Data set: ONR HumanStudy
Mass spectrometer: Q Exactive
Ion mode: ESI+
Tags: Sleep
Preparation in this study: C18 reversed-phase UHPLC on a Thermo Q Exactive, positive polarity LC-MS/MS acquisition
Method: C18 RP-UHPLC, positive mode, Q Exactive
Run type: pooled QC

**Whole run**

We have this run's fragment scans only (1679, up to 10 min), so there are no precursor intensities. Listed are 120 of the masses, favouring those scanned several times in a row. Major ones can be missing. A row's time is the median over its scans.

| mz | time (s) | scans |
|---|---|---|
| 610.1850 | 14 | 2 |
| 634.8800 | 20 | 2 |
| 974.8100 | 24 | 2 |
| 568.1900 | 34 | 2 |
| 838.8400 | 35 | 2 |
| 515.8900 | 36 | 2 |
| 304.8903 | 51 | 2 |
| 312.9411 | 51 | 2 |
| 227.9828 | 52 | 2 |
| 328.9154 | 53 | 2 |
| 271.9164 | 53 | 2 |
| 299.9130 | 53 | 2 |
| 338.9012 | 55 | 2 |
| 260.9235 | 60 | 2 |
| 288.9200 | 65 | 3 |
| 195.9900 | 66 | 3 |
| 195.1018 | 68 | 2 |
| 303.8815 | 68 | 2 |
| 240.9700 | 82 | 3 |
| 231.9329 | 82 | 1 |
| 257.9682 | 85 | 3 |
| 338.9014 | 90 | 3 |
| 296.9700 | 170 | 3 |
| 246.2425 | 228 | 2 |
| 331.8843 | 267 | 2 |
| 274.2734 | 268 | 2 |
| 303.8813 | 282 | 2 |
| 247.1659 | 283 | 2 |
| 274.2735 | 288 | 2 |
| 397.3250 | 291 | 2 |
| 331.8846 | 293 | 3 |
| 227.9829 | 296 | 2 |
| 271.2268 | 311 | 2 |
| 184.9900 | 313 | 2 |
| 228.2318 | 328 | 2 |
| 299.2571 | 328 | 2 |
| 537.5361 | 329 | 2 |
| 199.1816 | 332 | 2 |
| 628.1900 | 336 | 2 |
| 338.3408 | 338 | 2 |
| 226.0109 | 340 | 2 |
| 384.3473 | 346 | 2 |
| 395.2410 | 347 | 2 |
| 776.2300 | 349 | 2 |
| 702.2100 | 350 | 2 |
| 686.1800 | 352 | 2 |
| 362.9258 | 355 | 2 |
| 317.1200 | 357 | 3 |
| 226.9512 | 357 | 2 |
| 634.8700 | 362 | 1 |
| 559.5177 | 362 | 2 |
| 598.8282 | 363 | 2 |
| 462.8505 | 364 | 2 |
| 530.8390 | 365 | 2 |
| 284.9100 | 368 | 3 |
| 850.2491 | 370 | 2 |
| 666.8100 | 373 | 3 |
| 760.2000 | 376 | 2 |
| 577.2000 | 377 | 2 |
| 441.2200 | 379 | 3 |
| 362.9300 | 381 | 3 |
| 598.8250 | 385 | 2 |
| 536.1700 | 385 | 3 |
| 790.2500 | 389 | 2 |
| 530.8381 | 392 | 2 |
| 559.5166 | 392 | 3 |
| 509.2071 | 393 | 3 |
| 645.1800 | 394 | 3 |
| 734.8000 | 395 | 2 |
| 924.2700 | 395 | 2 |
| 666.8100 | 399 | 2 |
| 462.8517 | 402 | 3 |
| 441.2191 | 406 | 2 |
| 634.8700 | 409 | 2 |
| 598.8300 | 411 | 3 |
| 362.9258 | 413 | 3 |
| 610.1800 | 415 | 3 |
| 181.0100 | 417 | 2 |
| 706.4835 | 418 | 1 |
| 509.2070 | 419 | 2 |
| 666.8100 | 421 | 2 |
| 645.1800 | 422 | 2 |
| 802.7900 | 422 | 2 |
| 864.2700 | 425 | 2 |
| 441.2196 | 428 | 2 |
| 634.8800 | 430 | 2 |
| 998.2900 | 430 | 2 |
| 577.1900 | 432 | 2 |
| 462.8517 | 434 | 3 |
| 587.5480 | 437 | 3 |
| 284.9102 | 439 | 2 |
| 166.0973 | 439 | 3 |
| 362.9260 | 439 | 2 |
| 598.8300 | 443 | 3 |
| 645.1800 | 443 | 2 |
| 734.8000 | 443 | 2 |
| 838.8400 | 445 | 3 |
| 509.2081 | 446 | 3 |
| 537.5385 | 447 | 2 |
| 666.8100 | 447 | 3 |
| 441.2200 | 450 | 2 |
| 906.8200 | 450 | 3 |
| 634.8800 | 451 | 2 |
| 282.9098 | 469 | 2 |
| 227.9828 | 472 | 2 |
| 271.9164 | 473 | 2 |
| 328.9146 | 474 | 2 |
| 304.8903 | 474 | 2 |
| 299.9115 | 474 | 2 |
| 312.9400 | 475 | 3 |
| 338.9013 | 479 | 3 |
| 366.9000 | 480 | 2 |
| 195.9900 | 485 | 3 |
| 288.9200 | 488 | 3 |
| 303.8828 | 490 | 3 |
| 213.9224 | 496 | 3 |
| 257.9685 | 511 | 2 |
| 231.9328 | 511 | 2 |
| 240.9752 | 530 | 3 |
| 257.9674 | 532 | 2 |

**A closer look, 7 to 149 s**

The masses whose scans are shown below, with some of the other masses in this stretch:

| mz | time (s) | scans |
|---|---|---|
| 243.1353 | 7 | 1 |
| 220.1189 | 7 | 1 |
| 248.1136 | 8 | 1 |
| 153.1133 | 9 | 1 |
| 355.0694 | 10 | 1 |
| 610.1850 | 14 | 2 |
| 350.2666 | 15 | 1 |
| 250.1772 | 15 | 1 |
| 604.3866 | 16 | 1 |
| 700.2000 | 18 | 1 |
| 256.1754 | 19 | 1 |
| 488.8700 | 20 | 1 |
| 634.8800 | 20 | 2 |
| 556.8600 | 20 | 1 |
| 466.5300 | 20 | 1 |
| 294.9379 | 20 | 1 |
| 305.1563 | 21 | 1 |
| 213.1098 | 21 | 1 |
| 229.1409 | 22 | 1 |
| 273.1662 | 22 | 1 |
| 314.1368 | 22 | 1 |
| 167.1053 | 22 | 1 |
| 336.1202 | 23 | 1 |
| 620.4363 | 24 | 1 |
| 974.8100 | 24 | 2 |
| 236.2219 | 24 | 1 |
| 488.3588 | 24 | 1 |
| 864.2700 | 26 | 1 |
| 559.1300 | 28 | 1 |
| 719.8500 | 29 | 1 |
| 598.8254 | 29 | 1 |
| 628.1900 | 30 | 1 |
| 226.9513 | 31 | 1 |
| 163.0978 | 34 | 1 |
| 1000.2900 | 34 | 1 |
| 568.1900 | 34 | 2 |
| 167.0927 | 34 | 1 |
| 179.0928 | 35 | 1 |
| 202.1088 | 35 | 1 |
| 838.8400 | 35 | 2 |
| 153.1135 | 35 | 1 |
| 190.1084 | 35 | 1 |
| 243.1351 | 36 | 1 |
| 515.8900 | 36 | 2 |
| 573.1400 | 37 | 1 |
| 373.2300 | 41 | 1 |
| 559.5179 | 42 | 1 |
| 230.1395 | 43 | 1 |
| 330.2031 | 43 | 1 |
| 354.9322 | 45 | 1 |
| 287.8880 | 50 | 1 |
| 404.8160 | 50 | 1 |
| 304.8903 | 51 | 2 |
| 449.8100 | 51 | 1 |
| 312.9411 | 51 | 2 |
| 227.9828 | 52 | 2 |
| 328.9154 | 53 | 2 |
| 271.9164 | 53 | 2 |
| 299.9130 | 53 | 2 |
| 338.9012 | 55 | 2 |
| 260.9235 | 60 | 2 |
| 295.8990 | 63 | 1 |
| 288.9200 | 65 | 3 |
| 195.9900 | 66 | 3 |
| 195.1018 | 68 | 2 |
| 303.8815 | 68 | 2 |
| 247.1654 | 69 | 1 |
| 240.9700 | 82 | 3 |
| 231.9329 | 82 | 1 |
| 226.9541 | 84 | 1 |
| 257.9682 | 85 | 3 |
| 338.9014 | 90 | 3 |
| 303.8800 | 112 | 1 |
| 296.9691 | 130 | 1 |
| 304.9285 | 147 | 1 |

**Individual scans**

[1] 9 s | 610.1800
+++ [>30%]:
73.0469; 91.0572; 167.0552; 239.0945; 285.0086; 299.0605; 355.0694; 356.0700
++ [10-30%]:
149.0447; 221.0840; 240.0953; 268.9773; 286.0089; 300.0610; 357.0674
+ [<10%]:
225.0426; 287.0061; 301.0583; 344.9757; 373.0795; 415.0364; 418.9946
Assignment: Likely siloxane background ion.

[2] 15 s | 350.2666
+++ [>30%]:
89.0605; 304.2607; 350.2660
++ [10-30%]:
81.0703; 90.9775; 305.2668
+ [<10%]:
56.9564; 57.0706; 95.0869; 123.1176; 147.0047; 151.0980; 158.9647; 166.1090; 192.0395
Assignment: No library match. No formula scored well. Losses from the precursor: CH2O2 to 304.2607.

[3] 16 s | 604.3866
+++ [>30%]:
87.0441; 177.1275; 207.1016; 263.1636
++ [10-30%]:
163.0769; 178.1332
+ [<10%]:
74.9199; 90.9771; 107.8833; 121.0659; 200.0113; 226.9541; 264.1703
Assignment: Cc1cc(CCC(=O)OCCOCCOCCOC(=O)CCc2cc(C)c(O)c(C(C)(C)C)c2)cc(C(C)(C)C)c1O or a close isomer (C34H50O8, [M+NH4]+).
Peak formulas, by exact mass: 263.1636 = C16H23O3+; 207.1016 = C12H15O3+; 177.1275 = C12H17O+; 121.0659 = C8H9O+; 87.0441 = C4H7O2+
Ranked candidates for C34H50O8 [M+NH4]+: Cc1cc(CCC(=O)OCCOCCOCCOC(=O)CCc2cc(C)c(O)c(C(C)(C)C)c2)cc(C(C)(C)C)c1O: 0.43; other: 0.57

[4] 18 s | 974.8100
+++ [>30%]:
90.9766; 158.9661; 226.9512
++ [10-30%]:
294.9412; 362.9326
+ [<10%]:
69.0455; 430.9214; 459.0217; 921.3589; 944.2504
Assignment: Likely salt cluster ion.

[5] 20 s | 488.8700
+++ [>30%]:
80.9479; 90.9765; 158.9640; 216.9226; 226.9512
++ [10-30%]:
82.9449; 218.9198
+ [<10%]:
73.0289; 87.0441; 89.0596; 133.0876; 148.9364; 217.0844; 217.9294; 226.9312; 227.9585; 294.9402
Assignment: Likely inorganic or metal-containing ion.

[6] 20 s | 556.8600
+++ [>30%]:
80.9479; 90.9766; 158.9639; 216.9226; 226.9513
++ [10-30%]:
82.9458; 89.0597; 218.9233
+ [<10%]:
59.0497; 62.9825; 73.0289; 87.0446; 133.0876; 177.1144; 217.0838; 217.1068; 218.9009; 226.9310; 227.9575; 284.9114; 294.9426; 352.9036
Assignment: Likely inorganic or metal-containing ion.

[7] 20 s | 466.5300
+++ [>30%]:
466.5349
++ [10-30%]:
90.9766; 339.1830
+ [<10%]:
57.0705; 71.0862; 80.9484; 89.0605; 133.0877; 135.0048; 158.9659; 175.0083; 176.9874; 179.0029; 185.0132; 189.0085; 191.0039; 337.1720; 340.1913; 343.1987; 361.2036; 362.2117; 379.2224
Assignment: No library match. No formula scored well.

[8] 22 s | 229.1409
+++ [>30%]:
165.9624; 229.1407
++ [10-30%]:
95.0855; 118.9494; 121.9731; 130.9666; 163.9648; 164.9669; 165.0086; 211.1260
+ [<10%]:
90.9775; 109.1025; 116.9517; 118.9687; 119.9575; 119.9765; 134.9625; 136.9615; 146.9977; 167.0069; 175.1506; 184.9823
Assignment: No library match. No formula scored well.

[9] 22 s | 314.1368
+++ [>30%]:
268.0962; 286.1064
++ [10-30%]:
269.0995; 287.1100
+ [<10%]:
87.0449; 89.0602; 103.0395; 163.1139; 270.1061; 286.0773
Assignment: Best structure, with high confidence: Coumarin 314, CCOC(=O)c1cc2cc3c4c(c2oc1=O)CCCN4CCC3 (C18H19NO4, [M+H]+).
Peak formulas, by exact mass: 286.1064 = C16H16NO4+; 268.0962 = C16H14NO3+
Ranked candidates for C18H19NO4 [M+H]+: Coumarin 314, CCOC(=O)c1cc2cc3c4c(c2oc1=O)CCCN4CCC3: 0.93; other: 0.07

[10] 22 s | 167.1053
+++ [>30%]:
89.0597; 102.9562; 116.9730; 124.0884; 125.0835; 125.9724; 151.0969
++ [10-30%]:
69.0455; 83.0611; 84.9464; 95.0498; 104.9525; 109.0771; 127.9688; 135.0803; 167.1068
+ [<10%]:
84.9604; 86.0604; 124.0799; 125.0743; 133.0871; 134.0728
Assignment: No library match. No formula scored well. Losses from the precursor: CH4O to 135.0803, C6H6 to 89.0597.

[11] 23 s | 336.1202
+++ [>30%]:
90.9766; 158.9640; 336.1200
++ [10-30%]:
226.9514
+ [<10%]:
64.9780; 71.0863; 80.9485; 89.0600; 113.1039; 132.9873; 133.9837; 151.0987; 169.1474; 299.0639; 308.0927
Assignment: Elutes with scan 9, and the two masses fit one molecule, C18H19NO4, as [M+H]+ there and [M+Na]+ here. The ion is then C18H19NNaO4+.

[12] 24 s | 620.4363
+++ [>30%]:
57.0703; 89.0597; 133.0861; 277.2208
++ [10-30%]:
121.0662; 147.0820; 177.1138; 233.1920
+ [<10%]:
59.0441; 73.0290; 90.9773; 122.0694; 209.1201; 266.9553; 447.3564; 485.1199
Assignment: Level 3: related to the [M+NH4]+ ion of Nonoxynol-9, CCCCCCCCCc1ccc(OCCOCCOCCOCCOCCOCCOCCOCCOCCO)cc1, with -CH2 (-14.0157 Da). So [M+NH4]+ of C32H58O10. The formula is firmer than the structure.
Peak formulas, by exact mass: 233.1920 = C16H25O+; 177.1138 = C8H17O4+; 133.0861 = C6H13O3+; 121.0662 = C8H9O+; 89.0597 = C4H9O2+; 73.0290 = C3H5O2+; 57.0703 = C4H9+

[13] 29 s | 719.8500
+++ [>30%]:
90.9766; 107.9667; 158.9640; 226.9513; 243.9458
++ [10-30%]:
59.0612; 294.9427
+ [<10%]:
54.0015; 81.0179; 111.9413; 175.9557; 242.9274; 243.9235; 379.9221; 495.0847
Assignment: Likely salt cluster ion: C9H9NO21Na11+.

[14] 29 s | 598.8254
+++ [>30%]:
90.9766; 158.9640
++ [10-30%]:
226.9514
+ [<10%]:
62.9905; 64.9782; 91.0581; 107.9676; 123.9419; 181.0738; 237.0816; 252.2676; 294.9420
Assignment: Likely inorganic or metal-containing ion.

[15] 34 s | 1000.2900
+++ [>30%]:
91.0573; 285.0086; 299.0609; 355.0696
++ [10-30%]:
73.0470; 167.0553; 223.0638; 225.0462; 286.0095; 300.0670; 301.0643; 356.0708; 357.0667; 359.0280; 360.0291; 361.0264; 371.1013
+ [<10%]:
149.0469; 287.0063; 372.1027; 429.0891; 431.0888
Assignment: Likely siloxane background ion.

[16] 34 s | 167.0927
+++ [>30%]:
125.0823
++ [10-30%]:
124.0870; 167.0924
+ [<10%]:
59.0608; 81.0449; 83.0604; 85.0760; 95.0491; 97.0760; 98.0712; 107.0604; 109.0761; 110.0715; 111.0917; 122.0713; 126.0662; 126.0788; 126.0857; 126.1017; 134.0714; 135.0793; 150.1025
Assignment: Ion C7H11N4O+, likely [M+H]+ of C7H10N4O; structure open.
Peak formulas, by exact mass: 167.0924 = C7H11N4O+ (precursor); 125.0823 = C5H9N4+; 124.0870 = C6H10N3+
Ranked candidates for C7H10N4O [M+H]+: CC(=O)Nc1nc(C)nc(C)n1 (in silico): 0.06; CC(=O)Nc1nnc(C)c(C)n1 (in silico): 0.05; N-[6-(methylamino)pyrimidin-4-yl]acetamide, CNc1cc(NC(C)=O)ncn1: 0.04; other: 0.85

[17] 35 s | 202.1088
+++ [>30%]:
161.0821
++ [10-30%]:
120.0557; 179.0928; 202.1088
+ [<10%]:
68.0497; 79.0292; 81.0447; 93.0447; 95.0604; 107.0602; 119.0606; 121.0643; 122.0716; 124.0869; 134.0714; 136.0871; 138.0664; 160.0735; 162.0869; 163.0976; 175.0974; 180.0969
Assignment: The ion is C10H12N5+.
Peak formulas, by exact mass: 202.1088 = C10H12N5+ (precursor); 161.0821 = C8H9N4+; 120.0557 = C6H6N3+; 93.0447 = C5H5N2+

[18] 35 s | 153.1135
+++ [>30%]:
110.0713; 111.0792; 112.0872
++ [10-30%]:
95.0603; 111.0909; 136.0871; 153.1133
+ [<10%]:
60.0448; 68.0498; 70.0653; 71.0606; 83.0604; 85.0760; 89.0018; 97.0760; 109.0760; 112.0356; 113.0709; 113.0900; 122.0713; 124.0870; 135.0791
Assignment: The ion is C7H13N4+.
Peak formulas, by exact mass: 153.1133 = C7H13N4+ (precursor); 136.0871 = C7H10N3+; 124.0870 = C6H10N3+; 122.0713 = C6H8N3+; 112.0872 = C5H10N3+; 111.0909 = C6H11N2+; 110.0713 = C5H8N3+; 95.0603 = C5H7N2+; 85.0760 = C4H9N2+; 83.0604 = C4H7N2+; 71.0606 = C3H7N2+; 70.0653 = C4H8N+

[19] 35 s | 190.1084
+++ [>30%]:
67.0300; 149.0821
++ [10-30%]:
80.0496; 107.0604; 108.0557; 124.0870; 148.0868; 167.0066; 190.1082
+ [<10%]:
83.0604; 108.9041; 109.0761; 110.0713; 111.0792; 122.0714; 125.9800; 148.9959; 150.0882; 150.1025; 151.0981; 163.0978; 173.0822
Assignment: The ion is C9H12N5+.
Peak formulas, by exact mass: 190.1082 = C9H12N5+ (precursor); 173.0822 = C9H9N4+; 151.0981 = C7H11N4+; 150.1025 = C8H12N3+; 149.0821 = C7H9N4+; 148.0868 = C8H10N3+; 124.0870 = C6H10N3+; 122.0714 = C6H8N3+; 110.0713 = C5H8N3+; 109.0761 = C6H9N2+; 108.0557 = C5H6N3+; 107.0604 = C6H7N2+; 83.0604 = C4H7N2+; 80.0496 = C5H6N+; 67.0300 = C3H3N2+

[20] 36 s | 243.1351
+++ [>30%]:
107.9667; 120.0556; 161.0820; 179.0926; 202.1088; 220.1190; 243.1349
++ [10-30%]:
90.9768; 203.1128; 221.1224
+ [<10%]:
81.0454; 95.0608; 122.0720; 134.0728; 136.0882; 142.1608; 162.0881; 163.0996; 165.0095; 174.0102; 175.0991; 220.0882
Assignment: The ion is C12H15N6+. This ion alone may not settle the call.
Peak formulas, by exact mass: 243.1349 = C12H15N6+ (precursor); 202.1088 = C10H12N5+; 161.0820 = C8H9N4+; 122.0720 = C6H8N3+; 120.0556 = C6H6N3+

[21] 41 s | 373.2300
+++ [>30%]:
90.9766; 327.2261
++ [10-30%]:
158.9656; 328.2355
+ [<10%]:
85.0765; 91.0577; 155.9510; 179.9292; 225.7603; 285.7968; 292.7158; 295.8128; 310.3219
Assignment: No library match. No formula scored well. Losses from the precursor: CH2O2 to 327.2261.

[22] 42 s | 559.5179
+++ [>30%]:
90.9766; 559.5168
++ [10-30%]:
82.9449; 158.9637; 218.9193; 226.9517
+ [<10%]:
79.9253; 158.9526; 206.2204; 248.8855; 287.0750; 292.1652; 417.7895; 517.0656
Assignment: Likely inorganic or metal-containing ion.

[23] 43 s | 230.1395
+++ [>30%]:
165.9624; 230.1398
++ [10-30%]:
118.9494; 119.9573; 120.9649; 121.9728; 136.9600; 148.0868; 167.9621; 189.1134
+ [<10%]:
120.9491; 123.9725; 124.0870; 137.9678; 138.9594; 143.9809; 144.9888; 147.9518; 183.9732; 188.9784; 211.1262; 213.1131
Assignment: Ion formula probably C12H16N5+. This spectrum alone may not be enough to confirm it. Much of the strong signal is not assigned to this ion.

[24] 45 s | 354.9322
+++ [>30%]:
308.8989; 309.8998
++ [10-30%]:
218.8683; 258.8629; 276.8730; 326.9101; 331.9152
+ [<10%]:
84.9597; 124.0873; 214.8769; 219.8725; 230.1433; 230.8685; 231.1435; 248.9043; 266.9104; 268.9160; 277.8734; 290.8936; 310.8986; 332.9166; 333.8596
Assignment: Likely inorganic or metal-containing ion.

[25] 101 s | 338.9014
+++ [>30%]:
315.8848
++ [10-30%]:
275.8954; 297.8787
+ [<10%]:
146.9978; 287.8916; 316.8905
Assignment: Likely inorganic or metal-containing ion.

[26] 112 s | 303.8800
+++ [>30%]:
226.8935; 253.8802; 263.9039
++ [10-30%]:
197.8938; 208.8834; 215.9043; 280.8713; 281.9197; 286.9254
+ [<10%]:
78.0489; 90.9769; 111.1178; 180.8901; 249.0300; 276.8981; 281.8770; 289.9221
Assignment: Likely inorganic or metal-containing ion.

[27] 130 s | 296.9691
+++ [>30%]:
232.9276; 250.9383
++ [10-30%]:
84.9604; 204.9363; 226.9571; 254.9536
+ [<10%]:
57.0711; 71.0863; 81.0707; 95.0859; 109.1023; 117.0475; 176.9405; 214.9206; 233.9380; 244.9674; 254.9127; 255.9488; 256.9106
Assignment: Likely inorganic or metal-containing ion.

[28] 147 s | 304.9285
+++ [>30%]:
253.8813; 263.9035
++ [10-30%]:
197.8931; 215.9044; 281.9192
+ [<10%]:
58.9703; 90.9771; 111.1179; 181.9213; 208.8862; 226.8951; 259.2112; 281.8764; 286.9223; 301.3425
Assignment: Likely inorganic or metal-containing ion.

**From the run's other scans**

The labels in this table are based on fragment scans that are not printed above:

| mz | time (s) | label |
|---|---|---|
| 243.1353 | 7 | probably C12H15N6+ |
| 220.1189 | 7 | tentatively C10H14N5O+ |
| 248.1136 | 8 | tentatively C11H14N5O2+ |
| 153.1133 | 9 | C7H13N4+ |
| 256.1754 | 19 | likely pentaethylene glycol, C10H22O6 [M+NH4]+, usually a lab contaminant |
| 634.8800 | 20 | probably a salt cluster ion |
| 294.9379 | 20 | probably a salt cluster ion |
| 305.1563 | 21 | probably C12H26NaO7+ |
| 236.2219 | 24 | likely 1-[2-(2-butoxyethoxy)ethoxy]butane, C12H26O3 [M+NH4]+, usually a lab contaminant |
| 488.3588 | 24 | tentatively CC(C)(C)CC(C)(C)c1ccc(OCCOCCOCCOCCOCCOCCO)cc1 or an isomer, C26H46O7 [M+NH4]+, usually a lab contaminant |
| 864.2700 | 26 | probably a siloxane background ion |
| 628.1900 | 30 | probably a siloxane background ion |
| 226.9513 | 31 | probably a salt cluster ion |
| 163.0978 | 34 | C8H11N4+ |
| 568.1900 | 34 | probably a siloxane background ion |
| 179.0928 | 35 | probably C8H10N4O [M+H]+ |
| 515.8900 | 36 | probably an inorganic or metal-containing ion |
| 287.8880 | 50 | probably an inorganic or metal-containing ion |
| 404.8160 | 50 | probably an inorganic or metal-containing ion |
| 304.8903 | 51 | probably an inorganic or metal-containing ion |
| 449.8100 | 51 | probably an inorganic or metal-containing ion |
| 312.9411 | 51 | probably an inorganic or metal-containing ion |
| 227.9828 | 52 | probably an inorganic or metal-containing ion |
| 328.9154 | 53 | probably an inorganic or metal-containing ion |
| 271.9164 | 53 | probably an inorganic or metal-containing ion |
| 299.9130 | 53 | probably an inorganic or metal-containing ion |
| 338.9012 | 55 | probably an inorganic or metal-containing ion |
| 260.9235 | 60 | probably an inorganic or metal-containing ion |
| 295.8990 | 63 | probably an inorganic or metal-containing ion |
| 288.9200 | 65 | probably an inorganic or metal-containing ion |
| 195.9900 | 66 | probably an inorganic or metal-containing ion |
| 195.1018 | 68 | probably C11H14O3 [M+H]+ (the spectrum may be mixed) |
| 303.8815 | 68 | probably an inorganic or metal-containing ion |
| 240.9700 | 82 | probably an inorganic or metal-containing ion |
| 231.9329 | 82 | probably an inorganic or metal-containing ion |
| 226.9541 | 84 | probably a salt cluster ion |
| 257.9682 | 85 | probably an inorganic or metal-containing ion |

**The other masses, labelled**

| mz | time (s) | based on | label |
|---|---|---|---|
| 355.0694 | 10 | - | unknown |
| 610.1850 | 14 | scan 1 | probably a siloxane background ion |
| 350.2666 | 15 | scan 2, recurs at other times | unknown (perhaps background, or a peak's tail) |
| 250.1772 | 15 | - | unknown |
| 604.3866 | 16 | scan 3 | Cc1cc(CCC(=O)OCCOCCOCCOC(=O)CCc2cc(C)c(O)c(C(C)(C)C)c2)cc(C(C)(C)C)c1O or an isomer, C34H50O8 [M+NH4]+, usually a lab contaminant |
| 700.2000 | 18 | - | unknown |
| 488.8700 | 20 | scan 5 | probably an inorganic or metal-containing ion |
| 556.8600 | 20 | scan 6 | probably an inorganic or metal-containing ion |
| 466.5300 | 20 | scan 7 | unknown |
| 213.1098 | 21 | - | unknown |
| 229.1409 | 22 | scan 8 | unknown |
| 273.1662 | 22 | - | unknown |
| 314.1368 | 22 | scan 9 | Coumarin 314, C18H19NO4 [M+H]+, usually a lab contaminant |
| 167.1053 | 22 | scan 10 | unknown |
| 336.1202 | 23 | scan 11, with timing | probably [M+Na]+ of the molecule that gives 314.1368 (Coumarin 314), usually a lab contaminant |
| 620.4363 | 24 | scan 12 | probably C32H58O10 [M+NH4]+ |
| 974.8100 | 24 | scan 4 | probably a salt cluster ion |
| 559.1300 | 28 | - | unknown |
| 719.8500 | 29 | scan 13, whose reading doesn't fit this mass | unknown |
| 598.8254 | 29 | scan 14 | probably an inorganic or metal-containing ion |
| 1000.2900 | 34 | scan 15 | probably a siloxane background ion |
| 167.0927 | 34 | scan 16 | probably C7H10N4O [M+H]+ |
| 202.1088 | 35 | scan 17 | C10H12N5+ |
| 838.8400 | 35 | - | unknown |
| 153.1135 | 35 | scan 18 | C7H13N4+ |
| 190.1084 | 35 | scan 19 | C9H12N5+ |
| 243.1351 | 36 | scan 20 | probably C12H15N6+ |
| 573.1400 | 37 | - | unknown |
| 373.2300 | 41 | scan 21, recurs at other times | unknown (perhaps background, or a peak's tail) |
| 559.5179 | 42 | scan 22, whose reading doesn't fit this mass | unknown |
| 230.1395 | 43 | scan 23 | tentatively C12H16N5+ (the spectrum may be mixed) |
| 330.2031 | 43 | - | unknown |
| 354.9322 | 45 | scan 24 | probably an inorganic or metal-containing ion |
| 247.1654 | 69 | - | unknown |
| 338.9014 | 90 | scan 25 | probably an inorganic or metal-containing ion |
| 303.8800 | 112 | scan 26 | probably an inorganic or metal-containing ion |
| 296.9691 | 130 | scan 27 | probably an inorganic or metal-containing ion |
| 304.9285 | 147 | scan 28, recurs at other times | probably an inorganic or metal-containing ion (perhaps background, or a peak's tail) |

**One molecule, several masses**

- At 22 s, 2 masses probably come from one molecule, Coumarin 314 (C18H19NO4), usually a lab contaminant: 314.1368 [M+H]+ and 336.1202 [M+Na]+.